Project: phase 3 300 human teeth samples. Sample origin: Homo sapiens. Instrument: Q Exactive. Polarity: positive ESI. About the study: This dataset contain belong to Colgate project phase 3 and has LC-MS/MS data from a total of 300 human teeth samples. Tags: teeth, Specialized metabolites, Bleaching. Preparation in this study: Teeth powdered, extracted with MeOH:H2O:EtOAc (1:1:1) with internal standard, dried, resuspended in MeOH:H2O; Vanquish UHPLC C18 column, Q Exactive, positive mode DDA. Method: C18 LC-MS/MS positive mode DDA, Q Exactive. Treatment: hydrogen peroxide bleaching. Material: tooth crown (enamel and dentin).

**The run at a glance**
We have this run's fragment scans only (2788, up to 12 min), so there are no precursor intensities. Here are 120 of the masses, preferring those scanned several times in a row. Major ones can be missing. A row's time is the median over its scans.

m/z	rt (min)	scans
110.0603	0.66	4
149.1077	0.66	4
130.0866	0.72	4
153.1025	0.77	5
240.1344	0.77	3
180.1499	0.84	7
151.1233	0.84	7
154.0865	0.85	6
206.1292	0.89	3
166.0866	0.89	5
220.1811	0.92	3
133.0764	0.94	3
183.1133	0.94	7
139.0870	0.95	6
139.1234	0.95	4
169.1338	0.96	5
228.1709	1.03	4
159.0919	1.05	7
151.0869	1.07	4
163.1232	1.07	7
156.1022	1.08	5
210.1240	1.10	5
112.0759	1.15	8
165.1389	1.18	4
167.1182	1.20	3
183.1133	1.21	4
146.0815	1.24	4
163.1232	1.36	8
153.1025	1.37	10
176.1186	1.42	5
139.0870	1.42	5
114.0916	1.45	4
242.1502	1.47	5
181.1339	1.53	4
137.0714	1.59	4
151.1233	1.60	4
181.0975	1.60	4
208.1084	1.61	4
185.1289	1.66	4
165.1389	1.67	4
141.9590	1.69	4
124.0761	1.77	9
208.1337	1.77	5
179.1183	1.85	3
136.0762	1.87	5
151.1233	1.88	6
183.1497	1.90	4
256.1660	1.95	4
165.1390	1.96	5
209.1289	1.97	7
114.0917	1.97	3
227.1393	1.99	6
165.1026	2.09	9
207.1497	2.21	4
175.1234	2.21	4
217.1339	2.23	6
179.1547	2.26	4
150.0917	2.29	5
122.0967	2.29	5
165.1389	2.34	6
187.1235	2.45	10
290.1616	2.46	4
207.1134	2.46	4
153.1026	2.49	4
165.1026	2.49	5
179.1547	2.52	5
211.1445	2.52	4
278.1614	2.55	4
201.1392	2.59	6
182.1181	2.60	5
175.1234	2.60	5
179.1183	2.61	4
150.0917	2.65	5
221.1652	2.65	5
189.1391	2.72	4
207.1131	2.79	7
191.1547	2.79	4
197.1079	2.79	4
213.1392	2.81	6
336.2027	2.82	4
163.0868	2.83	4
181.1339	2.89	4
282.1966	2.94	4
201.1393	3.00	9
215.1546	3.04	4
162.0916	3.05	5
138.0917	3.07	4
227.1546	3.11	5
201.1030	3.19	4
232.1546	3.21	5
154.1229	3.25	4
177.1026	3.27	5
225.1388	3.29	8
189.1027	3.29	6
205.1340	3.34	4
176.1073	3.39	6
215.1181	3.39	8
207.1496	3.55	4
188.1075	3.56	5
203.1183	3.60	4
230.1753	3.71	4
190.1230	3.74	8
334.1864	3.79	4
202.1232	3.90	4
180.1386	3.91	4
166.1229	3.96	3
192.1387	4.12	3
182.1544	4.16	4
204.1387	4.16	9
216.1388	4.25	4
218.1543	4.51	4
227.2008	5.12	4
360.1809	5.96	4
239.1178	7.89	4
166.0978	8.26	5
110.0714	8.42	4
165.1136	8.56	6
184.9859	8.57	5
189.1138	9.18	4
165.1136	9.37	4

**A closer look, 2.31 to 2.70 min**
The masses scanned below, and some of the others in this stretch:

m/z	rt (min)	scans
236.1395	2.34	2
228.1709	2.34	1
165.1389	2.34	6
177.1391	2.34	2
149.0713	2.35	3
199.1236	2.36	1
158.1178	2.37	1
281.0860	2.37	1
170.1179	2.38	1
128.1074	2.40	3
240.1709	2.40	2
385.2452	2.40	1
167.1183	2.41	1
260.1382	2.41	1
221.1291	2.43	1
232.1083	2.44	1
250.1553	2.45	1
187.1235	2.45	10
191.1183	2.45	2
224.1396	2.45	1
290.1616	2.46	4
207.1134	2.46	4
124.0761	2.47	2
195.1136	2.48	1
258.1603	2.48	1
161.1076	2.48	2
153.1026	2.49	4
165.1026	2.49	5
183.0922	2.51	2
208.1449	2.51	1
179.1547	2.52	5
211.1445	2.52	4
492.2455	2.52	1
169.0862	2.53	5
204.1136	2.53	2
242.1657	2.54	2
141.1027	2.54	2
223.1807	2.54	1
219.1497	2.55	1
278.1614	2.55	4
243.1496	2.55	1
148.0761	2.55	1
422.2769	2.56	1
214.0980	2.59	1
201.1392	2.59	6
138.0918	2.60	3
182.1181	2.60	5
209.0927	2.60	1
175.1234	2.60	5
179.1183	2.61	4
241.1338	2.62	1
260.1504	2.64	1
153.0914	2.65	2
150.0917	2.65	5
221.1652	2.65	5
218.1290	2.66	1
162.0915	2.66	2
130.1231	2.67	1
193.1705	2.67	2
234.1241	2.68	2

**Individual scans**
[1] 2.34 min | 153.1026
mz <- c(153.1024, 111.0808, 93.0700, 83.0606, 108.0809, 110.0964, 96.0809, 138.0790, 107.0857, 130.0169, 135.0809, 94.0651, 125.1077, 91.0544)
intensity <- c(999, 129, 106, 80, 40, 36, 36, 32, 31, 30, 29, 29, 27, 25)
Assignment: Ion formula C8H13N2O+; adduct and structure open.
Peak formulas, by exact mass: 83.0606 = C4H7N2+ (loss of C4H6O); 91.0544 = C7H7+ (loss of CH6N2O); 93.0700 = C7H9+ (loss of CH4N2O); 94.0651 = C6H8N+ (loss of C2H5NO); 96.0809 = C6H10N+ (loss of C2H3NO); 108.0809 = C7H10N+ (loss of CH3NO); 110.0964 = C7H12N+ (loss of HNCO); 111.0808 = C7H11O+ (loss of CH2N2); 125.1077 = C7H13N2+ (loss of CO); 138.0790 = C7H10N2O+•; 153.1024 = C8H13N2O+ (precursor)

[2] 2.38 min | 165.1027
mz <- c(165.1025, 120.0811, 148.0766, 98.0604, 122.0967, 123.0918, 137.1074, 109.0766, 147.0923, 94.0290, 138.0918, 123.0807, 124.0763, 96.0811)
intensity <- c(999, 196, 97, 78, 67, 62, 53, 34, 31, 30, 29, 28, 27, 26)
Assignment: Ion formula C9H13N2O+; adduct and structure open.
Peak formulas, by exact mass: 94.0290 = C5H4NO+ (loss of C4H9N); 96.0811 = C6H10N+ (loss of C3H3NO); 98.0604 = C5H8NO+ (loss of C4H5N); 109.0766 = C6H9N2+ (loss of C3H4O); 120.0811 = C8H10N+ (loss of CH3NO); 122.0967 = C8H12N+ (loss of HNCO); 123.0807 = C8H11O+ (loss of CH2N2); 123.0918 = C7H11N2+ (loss of C2H2O); 124.0763 = C7H10NO+ (loss of C2H3N); 137.1074 = C8H13N2+ (loss of CO); 138.0918 = C8H12NO+ (loss of HCN); 147.0923 = C9H11N2+ (loss of H2O); 148.0766 = C9H10NO+ (loss of NH3); 165.1025 = C9H13N2O+ (precursor)

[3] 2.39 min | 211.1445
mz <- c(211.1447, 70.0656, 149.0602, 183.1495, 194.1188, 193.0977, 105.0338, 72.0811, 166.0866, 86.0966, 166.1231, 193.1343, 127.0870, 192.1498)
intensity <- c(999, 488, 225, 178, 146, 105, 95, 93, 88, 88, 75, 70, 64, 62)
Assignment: [M+H]+ of C11H18N2O2; probably Cyclo(proline-leucine), CC(C)CC1NC(=O)C2CCCN2C1=O or a near isomer. Likely class: Carboxylic acids and derivatives.
Peak formulas, by exact mass: 70.0656 = C4H8N+; 72.0811 = C4H10N+; 86.0966 = C5H12N+; 105.0338 = C7H5O+; 127.0870 = C6H11N2O+ (loss of C5H8O); 166.0866 = C9H12NO2+ (loss of C2H7N); 166.1231 = C10H16NO+ (loss of CH3NO); 183.1495 = C10H19N2O+ (loss of CO); 193.1343 = C11H17N2O+ (loss of H2O); 194.1188 = C11H16NO2+ (loss of NH3); 211.1447 = C11H19N2O2+ (precursor)

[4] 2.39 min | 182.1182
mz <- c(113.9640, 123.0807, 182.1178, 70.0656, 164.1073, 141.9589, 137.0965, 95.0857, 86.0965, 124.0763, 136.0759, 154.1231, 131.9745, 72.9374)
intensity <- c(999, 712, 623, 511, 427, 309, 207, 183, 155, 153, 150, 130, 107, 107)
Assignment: Ion C10H16NO2+, likely [M+H]+ of C10H15NO2; structure open.
Peak formulas, by exact mass: 70.0656 = C4H8N+; 86.0965 = C5H12N+ (loss of C5H4O2); 95.0857 = C7H11+ (loss of C3H5NO2); 123.0807 = C8H11O+ (loss of C2H5NO); 124.0763 = C7H10NO+ (loss of C3H6O); 136.0759 = C8H10NO+ (loss of C2H6O); 137.0965 = C9H13O+ (loss of CH3NO); 154.1231 = C9H16NO+ (loss of CO); 164.1073 = C10H14NO+ (loss of H2O); 182.1178 = C10H16NO2+ (precursor)

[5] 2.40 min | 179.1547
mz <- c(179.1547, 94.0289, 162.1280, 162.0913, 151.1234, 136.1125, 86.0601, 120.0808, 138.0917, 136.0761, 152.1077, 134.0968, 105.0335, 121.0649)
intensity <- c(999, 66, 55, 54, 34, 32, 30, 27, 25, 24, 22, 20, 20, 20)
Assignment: Ion formula probably C11H19N2+.

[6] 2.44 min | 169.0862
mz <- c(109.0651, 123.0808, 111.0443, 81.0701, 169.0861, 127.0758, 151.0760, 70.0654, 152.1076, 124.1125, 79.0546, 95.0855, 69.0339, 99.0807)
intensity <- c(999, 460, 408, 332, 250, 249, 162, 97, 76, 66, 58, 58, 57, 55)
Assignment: Ion formula C9H13O3+; adduct and structure open.
Peak formulas, by exact mass: 69.0339 = C4H5O+; 79.0546 = C6H7+ (loss of C3H6O3); 81.0701 = C6H9+ (loss of C3H4O3); 95.0855 = C7H11+ (loss of C2H2O3); 99.0807 = C6H11O+ (loss of C3H2O2); 109.0651 = C7H9O+ (loss of C2H4O2); 111.0443 = C6H7O2+ (loss of C3H6O); 123.0808 = C8H11O+ (loss of CH2O2); 127.0758 = C7H11O2+ (loss of C2H2O); 151.0760 = C9H11O2+ (loss of H2O); 169.0861 = C9H13O3+ (precursor)

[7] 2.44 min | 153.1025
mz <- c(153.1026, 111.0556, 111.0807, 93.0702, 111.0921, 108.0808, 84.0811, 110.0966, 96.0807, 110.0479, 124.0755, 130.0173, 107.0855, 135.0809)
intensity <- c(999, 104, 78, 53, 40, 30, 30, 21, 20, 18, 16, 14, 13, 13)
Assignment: Ion C8H13N2O+, likely [M+H]+ of C8H12N2O; structure open.
Peak formulas, by exact mass: 84.0811 = C5H10N+ (loss of C3H3NO); 93.0702 = C7H9+ (loss of CH4N2O); 96.0807 = C6H10N+ (loss of C2H3NO); 108.0808 = C7H10N+ (loss of CH3NO); 110.0479 = C5H6N2O+•; 110.0966 = C7H12N+ (loss of HNCO); 111.0556 = C5H7N2O+ (loss of C3H6); 111.0807 = C7H11O+ (loss of CH2N2); 111.0921 = C6H11N2+ (loss of C2H2O); 124.0755 = C7H10NO+ (loss of CH3N); 153.1026 = C8H13N2O+ (precursor)

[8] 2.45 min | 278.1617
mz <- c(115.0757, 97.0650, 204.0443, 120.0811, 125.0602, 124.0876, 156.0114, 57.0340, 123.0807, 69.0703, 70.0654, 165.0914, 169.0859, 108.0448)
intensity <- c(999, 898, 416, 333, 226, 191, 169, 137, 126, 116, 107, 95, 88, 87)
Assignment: Small ions: 124.0876 C6H10N3+, 120.0811 C8H10N+, 115.0757 C6H11O2+, 97.0650 C6H9O+, 70.0654 C4H8N+, 69.0703 C5H9+, 57.0340 C3H5O+. Possible markers: 120.0811 (phenylalanine immonium).

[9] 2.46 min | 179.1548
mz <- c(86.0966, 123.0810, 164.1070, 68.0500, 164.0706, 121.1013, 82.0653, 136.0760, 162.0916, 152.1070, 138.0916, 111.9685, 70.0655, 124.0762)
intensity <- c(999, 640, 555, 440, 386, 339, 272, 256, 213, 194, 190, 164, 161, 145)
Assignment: Ion formula C11H19N2+; adduct and structure open. A better scan would help confirm this. Some main peaks are unassigned, so the spectrum may be mixed.

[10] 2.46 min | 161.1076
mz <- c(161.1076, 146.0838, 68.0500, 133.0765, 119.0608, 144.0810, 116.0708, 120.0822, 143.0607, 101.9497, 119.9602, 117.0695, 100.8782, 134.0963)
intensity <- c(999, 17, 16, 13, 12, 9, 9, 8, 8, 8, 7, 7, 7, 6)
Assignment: Ion formula C10H13N2+; adduct and structure open.
Peak formulas, by exact mass: 68.0500 = C4H6N+ (loss of C6H7N); 117.0695 = C9H9+ (loss of CH4N2); 119.0608 = C7H7N2+ (loss of C3H6); 133.0765 = C8H9N2+ (loss of C2H4); 134.0963 = C9H12N+ (loss of HCN); 144.0810 = C10H10N+ (loss of NH3); 146.0838 = C9H10N2+•; 161.1076 = C10H13N2+ (precursor)

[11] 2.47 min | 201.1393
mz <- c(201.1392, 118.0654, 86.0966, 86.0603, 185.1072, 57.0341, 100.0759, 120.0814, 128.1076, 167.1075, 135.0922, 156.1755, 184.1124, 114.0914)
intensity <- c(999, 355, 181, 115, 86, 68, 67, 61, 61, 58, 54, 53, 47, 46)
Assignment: Ion formula probably C13H17N2+. A better scan would help confirm this.
Peak formulas, by exact mass: 86.0966 = C5H12N+; 118.0654 = C8H8N+ (loss of C5H9N); 120.0814 = C8H10N+ (loss of C5H7N); 135.0922 = C8H11N2+ (loss of C5H6); 184.1124 = C13H14N+ (loss of NH3); 185.1072 = C12H13N2+ (loss of CH4); 201.1392 = C13H17N2+ (precursor)

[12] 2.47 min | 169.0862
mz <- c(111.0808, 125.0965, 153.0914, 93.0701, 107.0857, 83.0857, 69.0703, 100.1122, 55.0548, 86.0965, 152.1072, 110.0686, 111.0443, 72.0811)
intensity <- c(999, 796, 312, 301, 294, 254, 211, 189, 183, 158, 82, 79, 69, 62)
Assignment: Neutral losses: CO2 to 125.0965, C3H2O3 to 83.0857. Small ions: 153.0914 C9H13O2+, 125.0965 C8H13O+, 111.0808 C7H11O+, 111.0443 C6H7O2+, 107.0857 C8H11+, 93.0701 C7H9+, 83.0857 C6H11+, 69.0703 C5H9+, 55.0548 C4H7+.

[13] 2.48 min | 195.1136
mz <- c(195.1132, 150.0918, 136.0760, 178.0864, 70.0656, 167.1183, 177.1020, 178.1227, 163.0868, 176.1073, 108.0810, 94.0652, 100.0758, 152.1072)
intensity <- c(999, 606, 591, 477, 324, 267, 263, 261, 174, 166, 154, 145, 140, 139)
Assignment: Ion C10H15N2O2+, likely [M+H]+ of C10H14N2O2; structure open.
Peak formulas, by exact mass: 70.0656 = C4H8N+; 94.0652 = C6H8N+; 100.0758 = C5H10NO+ (loss of C5H5NO); 108.0810 = C7H10N+ (loss of C3H5NO2); 136.0760 = C8H10NO+ (loss of C2H5NO); 150.0918 = C9H12NO+ (loss of CH3NO); 152.1072 = C9H14NO+ (loss of HNCO); 163.0868 = C9H11N2O+ (loss of CH4O); 167.1183 = C9H15N2O+ (loss of CO); 177.1020 = C10H13N2O+ (loss of H2O); 178.0864 = C10H12NO2+ (loss of NH3); 195.1132 = C10H15N2O2+ (precursor)
Candidates for C10H14N2O2 [M+H]+, with the chance of each: 1,7-diazacyclododeca-4,10-diene-2,8-dione, O=C1CC=CCNC(=O)CC=CCN1: 15%; O=C1C2CCCN2C(=O)C2CCCN12: 14%; other: 71%

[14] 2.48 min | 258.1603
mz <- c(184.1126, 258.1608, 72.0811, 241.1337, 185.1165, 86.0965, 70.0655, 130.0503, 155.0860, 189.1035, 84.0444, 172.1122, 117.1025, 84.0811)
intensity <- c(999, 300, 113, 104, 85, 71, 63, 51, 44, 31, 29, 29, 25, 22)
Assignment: Ion formula probably C15H20N3O+.
Peak formulas, by exact mass: 70.0655 = C4H8N+; 72.0811 = C4H10N+; 86.0965 = C5H12N+; 155.0860 = C12H11+; 184.1126 = C13H14N+ (loss of C2H6N2O); 241.1337 = C15H17N2O+ (loss of NH3); 258.1608 = C15H20N3O+ (precursor)

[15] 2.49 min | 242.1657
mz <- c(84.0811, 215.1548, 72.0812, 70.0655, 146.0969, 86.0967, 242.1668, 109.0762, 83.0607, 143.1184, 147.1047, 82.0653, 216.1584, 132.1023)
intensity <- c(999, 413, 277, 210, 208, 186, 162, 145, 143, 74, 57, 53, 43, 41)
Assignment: Ion formula probably C15H20N3+.
Peak formulas, by exact mass: 70.0655 = C4H8N+; 72.0812 = C4H10N+; 82.0653 = C5H8N+; 83.0607 = C4H7N2+; 84.0811 = C5H10N+; 86.0967 = C5H12N+; 109.0762 = C6H9N2+; 146.0969 = C10H12N+ (loss of C5H8N2); 215.1548 = C14H19N2+ (loss of HCN); 242.1668 = C15H20N3+ (precursor)

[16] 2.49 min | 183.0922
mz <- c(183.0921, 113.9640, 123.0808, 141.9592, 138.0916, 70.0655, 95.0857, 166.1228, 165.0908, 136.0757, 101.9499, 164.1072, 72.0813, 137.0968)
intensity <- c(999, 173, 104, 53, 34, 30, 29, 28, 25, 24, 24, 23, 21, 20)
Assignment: Small ions: 95.0857 C7H11+.

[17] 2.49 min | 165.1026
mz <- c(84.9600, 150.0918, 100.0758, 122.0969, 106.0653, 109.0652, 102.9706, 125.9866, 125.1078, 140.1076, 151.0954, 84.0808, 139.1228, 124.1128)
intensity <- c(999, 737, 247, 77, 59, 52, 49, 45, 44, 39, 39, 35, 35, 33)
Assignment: Ion formula C9H13N2O+; adduct and structure open. A better scan would help confirm this. Some main peaks are unassigned, so the spectrum may be mixed.

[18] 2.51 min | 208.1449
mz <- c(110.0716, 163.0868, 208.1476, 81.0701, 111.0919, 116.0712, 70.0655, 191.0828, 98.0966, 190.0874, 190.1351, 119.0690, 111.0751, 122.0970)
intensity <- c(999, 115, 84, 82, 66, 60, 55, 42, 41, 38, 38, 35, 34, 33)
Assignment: Ion C11H18N3O+, likely [M+H]+ of C11H17N3O; structure open.
Peak formulas, by exact mass: 70.0655 = C4H8N+; 81.0701 = C6H9+; 98.0966 = C6H12N+; 110.0716 = C5H8N3+ (loss of C6H10O); 111.0919 = C6H11N2+ (loss of C5H7NO); 163.0868 = C9H11N2O+ (loss of C2H7N)

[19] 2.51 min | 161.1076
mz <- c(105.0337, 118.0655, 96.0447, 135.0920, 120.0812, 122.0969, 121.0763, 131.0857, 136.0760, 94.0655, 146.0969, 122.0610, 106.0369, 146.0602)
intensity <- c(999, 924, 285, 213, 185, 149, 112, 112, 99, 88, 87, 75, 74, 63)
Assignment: Ion C10H13N2+, likely [M+H]+ of C10H12N2; structure open. A better scan would help confirm this.
Peak formulas, by exact mass: 94.0655 = C6H8N+ (loss of C4H5N); 118.0655 = C8H8N+ (loss of C2H5N); 120.0812 = C8H10N+ (loss of C2H3N); 121.0763 = C7H9N2+ (loss of C3H4); 122.0969 = C8H12N+ (loss of C2HN); 135.0920 = C8H11N2+ (loss of C2H2)

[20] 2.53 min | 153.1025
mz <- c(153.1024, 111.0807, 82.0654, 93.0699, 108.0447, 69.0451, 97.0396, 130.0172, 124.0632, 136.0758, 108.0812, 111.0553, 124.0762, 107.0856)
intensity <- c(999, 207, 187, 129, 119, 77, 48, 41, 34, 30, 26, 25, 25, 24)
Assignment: Ion formula C8H13N2O+; adduct and structure open.
Peak formulas, by exact mass: 69.0451 = C3H5N2+ (loss of C5H8O); 82.0654 = C5H8N+ (loss of C3H5NO); 93.0699 = C7H9+ (loss of CH4N2O); 97.0396 = C4H5N2O+ (loss of C4H8); 108.0447 = C6H6NO+ (loss of C2H7N); 108.0812 = C7H10N+ (loss of CH3NO); 111.0553 = C5H7N2O+ (loss of C3H6); 111.0807 = C7H11O+ (loss of CH2N2); 124.0632 = C6H8N2O+•; 124.0762 = C7H10NO+ (loss of CH3N); 136.0758 = C8H10NO+ (loss of NH3); 153.1024 = C8H13N2O+ (precursor)

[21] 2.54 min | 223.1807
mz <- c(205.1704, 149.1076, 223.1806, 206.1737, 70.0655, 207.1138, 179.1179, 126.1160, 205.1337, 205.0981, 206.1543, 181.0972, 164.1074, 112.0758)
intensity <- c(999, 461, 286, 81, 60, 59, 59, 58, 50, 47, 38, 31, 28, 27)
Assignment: Ion C13H23N2O+, likely [M+H]+ of C13H22N2O; structure open.
Peak formulas, by exact mass: 70.0655 = C4H8N+; 149.1076 = C9H13N2+ (loss of C4H10O); 179.1179 = C10H15N2O+ (loss of C3H8); 205.1704 = C13H21N2+ (loss of H2O); 223.1806 = C13H23N2O+ (precursor)

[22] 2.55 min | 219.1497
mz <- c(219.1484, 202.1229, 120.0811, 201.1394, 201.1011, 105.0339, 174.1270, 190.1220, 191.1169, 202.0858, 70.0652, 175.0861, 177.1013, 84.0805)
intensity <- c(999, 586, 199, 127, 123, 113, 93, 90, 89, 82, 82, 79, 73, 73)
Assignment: Ion C13H19N2O+, likely [M+H]+ of C13H18N2O; structure open.
Peak formulas, by exact mass: 70.0652 = C4H8N+; 84.0805 = C5H10N+; 105.0339 = C7H5O+; 120.0811 = C8H10N+ (loss of C5H9NO); 175.0861 = C10H11N2O+ (loss of C3H8); 201.1394 = C13H17N2+ (loss of H2O); 202.1229 = C13H16NO+ (loss of NH3); 219.1484 = C13H19N2O+ (precursor)

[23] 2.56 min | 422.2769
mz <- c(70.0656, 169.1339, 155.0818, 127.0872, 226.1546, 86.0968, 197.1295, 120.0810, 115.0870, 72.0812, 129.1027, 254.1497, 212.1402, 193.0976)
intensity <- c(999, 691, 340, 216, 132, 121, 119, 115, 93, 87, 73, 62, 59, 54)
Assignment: Ion formula probably C21H36N5O4+.
Peak formulas, by exact mass: 70.0656 = C4H8N+; 72.0812 = C4H10N+; 86.0968 = C5H12N+; 115.0870 = C5H11N2O+; 120.0810 = C8H10N+; 127.0872 = C6H11N2O+; 129.1027 = C6H13N2O+; 155.0818 = C7H11N2O2+; 169.1339 = C9H17N2O+; 193.0976 = C10H13N2O2+; 197.1295 = C10H17N2O2+; 212.1402 = C10H18N3O2+; 254.1497 = C12H20N3O3+

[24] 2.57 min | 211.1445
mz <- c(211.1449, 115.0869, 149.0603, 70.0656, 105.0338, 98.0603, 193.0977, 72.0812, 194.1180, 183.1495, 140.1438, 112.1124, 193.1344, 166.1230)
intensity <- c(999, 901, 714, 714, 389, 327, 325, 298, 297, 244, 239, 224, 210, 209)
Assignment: Ion formula C11H19N2O2+; adduct and structure open.
Peak formulas, by exact mass: 70.0656 = C4H8N+; 72.0812 = C4H10N+; 98.0603 = C5H8NO+; 105.0338 = C7H5O+; 112.1124 = C7H14N+ (loss of C4H5NO2); 115.0869 = C5H11N2O+ (loss of C6H8O); 140.1438 = C9H18N+ (loss of C2HNO2); 166.1230 = C10H16NO+ (loss of CH3NO); 183.1495 = C10H19N2O+ (loss of CO); 193.1344 = C11H17N2O+ (loss of H2O); 194.1180 = C11H16NO2+ (loss of NH3); 211.1449 = C11H19N2O2+ (precursor)

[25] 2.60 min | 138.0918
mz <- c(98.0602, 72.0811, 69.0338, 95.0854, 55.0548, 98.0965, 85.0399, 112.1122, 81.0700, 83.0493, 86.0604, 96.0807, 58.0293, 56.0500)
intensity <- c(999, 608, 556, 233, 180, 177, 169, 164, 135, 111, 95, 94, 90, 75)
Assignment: Ion formula C8H12NO+; adduct and structure open.
Peak formulas, by exact mass: 55.0548 = C4H7+ (loss of C4H5NO); 56.0500 = C3H6N+ (loss of C5H6O); 58.0293 = C2H4NO+ (loss of C6H8); 69.0338 = C4H5O+ (loss of C4H7N); 72.0811 = C4H10N+ (loss of C4H2O); 81.0700 = C6H9+ (loss of C2H3NO); 83.0493 = C5H7O+ (loss of C3H5N); 86.0604 = C4H8NO+ (loss of C4H4); 95.0854 = C7H11+ (loss of HNCO); 96.0807 = C6H10N+ (loss of C2H2O); 98.0602 = C5H8NO+ (loss of C3H4)

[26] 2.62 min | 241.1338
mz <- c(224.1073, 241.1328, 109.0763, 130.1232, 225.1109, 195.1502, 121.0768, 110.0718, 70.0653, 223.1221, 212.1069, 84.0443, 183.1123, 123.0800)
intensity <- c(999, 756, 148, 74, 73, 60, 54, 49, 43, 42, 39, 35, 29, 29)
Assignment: Ion formula C15H17N2O+; adduct and structure open.
Peak formulas, by exact mass: 70.0653 = C4H8N+; 109.0763 = C6H9N2+; 121.0768 = C7H9N2+; 224.1073 = C15H14NO+ (loss of NH3); 241.1328 = C15H17N2O+ (precursor)

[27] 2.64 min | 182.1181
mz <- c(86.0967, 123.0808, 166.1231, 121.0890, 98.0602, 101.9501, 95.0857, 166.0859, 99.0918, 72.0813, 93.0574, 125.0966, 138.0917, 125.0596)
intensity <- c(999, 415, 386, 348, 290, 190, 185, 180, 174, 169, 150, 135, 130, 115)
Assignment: Ion C10H16NO2+, likely [M+H]+ of C10H15NO2; structure open.
Peak formulas, by exact mass: 72.0813 = C4H10N+; 86.0967 = C5H12N+ (loss of C5H4O2); 93.0574 = C6H7N+•; 95.0857 = C7H11+ (loss of C3H5NO2); 98.0602 = C5H8NO+ (loss of C5H8O); 121.0890 = C8H11N+•; 123.0808 = C8H11O+ (loss of C2H5NO); 125.0596 = C7H9O2+ (loss of C3H7N); 125.0966 = C8H13O+ (loss of C2H3NO); 138.0917 = C8H12NO+ (loss of C2H4O); 166.0859 = C9H12NO2+ (loss of CH4)

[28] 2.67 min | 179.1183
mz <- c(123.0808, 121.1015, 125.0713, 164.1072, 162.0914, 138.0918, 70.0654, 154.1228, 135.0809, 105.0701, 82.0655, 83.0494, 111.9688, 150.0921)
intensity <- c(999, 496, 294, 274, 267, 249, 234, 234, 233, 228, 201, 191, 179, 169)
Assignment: Ion formula C10H15N2O+; adduct and structure open.
Peak formulas, by exact mass: 70.0654 = C4H8N+; 82.0655 = C5H8N+ (loss of C5H7NO); 83.0494 = C5H7O+ (loss of C5H8N2); 105.0701 = C8H9+ (loss of C2H6N2O); 121.1015 = C9H13+ (loss of CH2N2O); 123.0808 = C8H11O+ (loss of C2H4N2); 125.0713 = C6H9N2O+ (loss of C4H6); 135.0809 = C9H11O+ (loss of CH4N2); 138.0918 = C8H12NO+ (loss of C2H3N); 150.0921 = C9H12NO+ (loss of CH3N); 162.0914 = C10H12NO+ (loss of NH3)

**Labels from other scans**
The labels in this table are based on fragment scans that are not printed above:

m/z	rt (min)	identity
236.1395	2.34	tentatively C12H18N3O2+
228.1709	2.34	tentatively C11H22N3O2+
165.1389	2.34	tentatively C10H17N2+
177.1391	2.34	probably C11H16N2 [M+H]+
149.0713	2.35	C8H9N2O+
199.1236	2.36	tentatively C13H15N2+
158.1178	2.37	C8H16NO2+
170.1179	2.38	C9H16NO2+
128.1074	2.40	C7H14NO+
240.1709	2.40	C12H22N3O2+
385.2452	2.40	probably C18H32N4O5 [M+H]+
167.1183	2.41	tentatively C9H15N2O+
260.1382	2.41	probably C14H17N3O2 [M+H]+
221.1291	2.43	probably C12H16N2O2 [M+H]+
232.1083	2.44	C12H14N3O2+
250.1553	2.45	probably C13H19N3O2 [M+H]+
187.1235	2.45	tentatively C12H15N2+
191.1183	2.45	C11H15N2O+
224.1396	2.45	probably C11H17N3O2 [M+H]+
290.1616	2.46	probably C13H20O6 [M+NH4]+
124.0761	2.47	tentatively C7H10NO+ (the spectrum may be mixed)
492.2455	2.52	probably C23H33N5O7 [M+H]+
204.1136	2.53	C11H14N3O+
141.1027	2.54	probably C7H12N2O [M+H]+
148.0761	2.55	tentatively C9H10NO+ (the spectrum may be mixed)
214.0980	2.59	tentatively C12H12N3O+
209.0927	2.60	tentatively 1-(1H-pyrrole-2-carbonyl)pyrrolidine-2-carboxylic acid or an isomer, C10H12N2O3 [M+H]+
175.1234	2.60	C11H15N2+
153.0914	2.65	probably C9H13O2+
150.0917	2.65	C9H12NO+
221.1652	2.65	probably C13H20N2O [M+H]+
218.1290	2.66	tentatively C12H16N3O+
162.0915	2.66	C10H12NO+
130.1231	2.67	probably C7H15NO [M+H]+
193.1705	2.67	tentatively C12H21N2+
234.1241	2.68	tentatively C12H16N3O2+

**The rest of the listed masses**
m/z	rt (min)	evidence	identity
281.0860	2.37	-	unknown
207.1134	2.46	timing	probably [M+H-NH3]+ of the molecule that gives 224.1396 (C11H17N3O2)
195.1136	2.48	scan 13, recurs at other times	probably C10H14N2O2 [M+H]+ (perhaps background, or a peak's tail)
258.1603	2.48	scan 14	tentatively C15H20N3O+
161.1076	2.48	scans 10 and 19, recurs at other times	probably C10H12N2 [M+H]+ (perhaps background, or a peak's tail)
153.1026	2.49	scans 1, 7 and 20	probably C8H12N2O [M+H]+
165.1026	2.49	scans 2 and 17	C9H13N2O+
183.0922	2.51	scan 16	unknown
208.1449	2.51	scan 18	probably C11H17N3O [M+H]+
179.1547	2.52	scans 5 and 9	tentatively C11H19N2+
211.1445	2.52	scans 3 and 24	likely Cyclo(proline-leucine) or an isomer, C11H18N2O2 [M+H]+
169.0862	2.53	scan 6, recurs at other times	C9H13O3+ (perhaps background, or a peak's tail)
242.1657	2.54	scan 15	tentatively C15H20N3+
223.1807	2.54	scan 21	probably C13H22N2O [M+H]+
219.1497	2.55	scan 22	probably C13H18N2O [M+H]+
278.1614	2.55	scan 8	unknown
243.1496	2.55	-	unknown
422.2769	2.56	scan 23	tentatively C21H36N5O4+
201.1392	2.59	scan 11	tentatively C13H17N2+
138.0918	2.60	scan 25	C8H12NO+
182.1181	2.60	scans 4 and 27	probably C10H15NO2 [M+H]+
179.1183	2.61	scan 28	C10H15N2O+
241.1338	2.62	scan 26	C15H17N2O+
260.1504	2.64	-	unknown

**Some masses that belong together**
- At 2.45 min, 2 masses probably come from one molecule, C11H17N3O2: 224.1396 [M+H]+ and 207.1134 [M+H-NH3]+.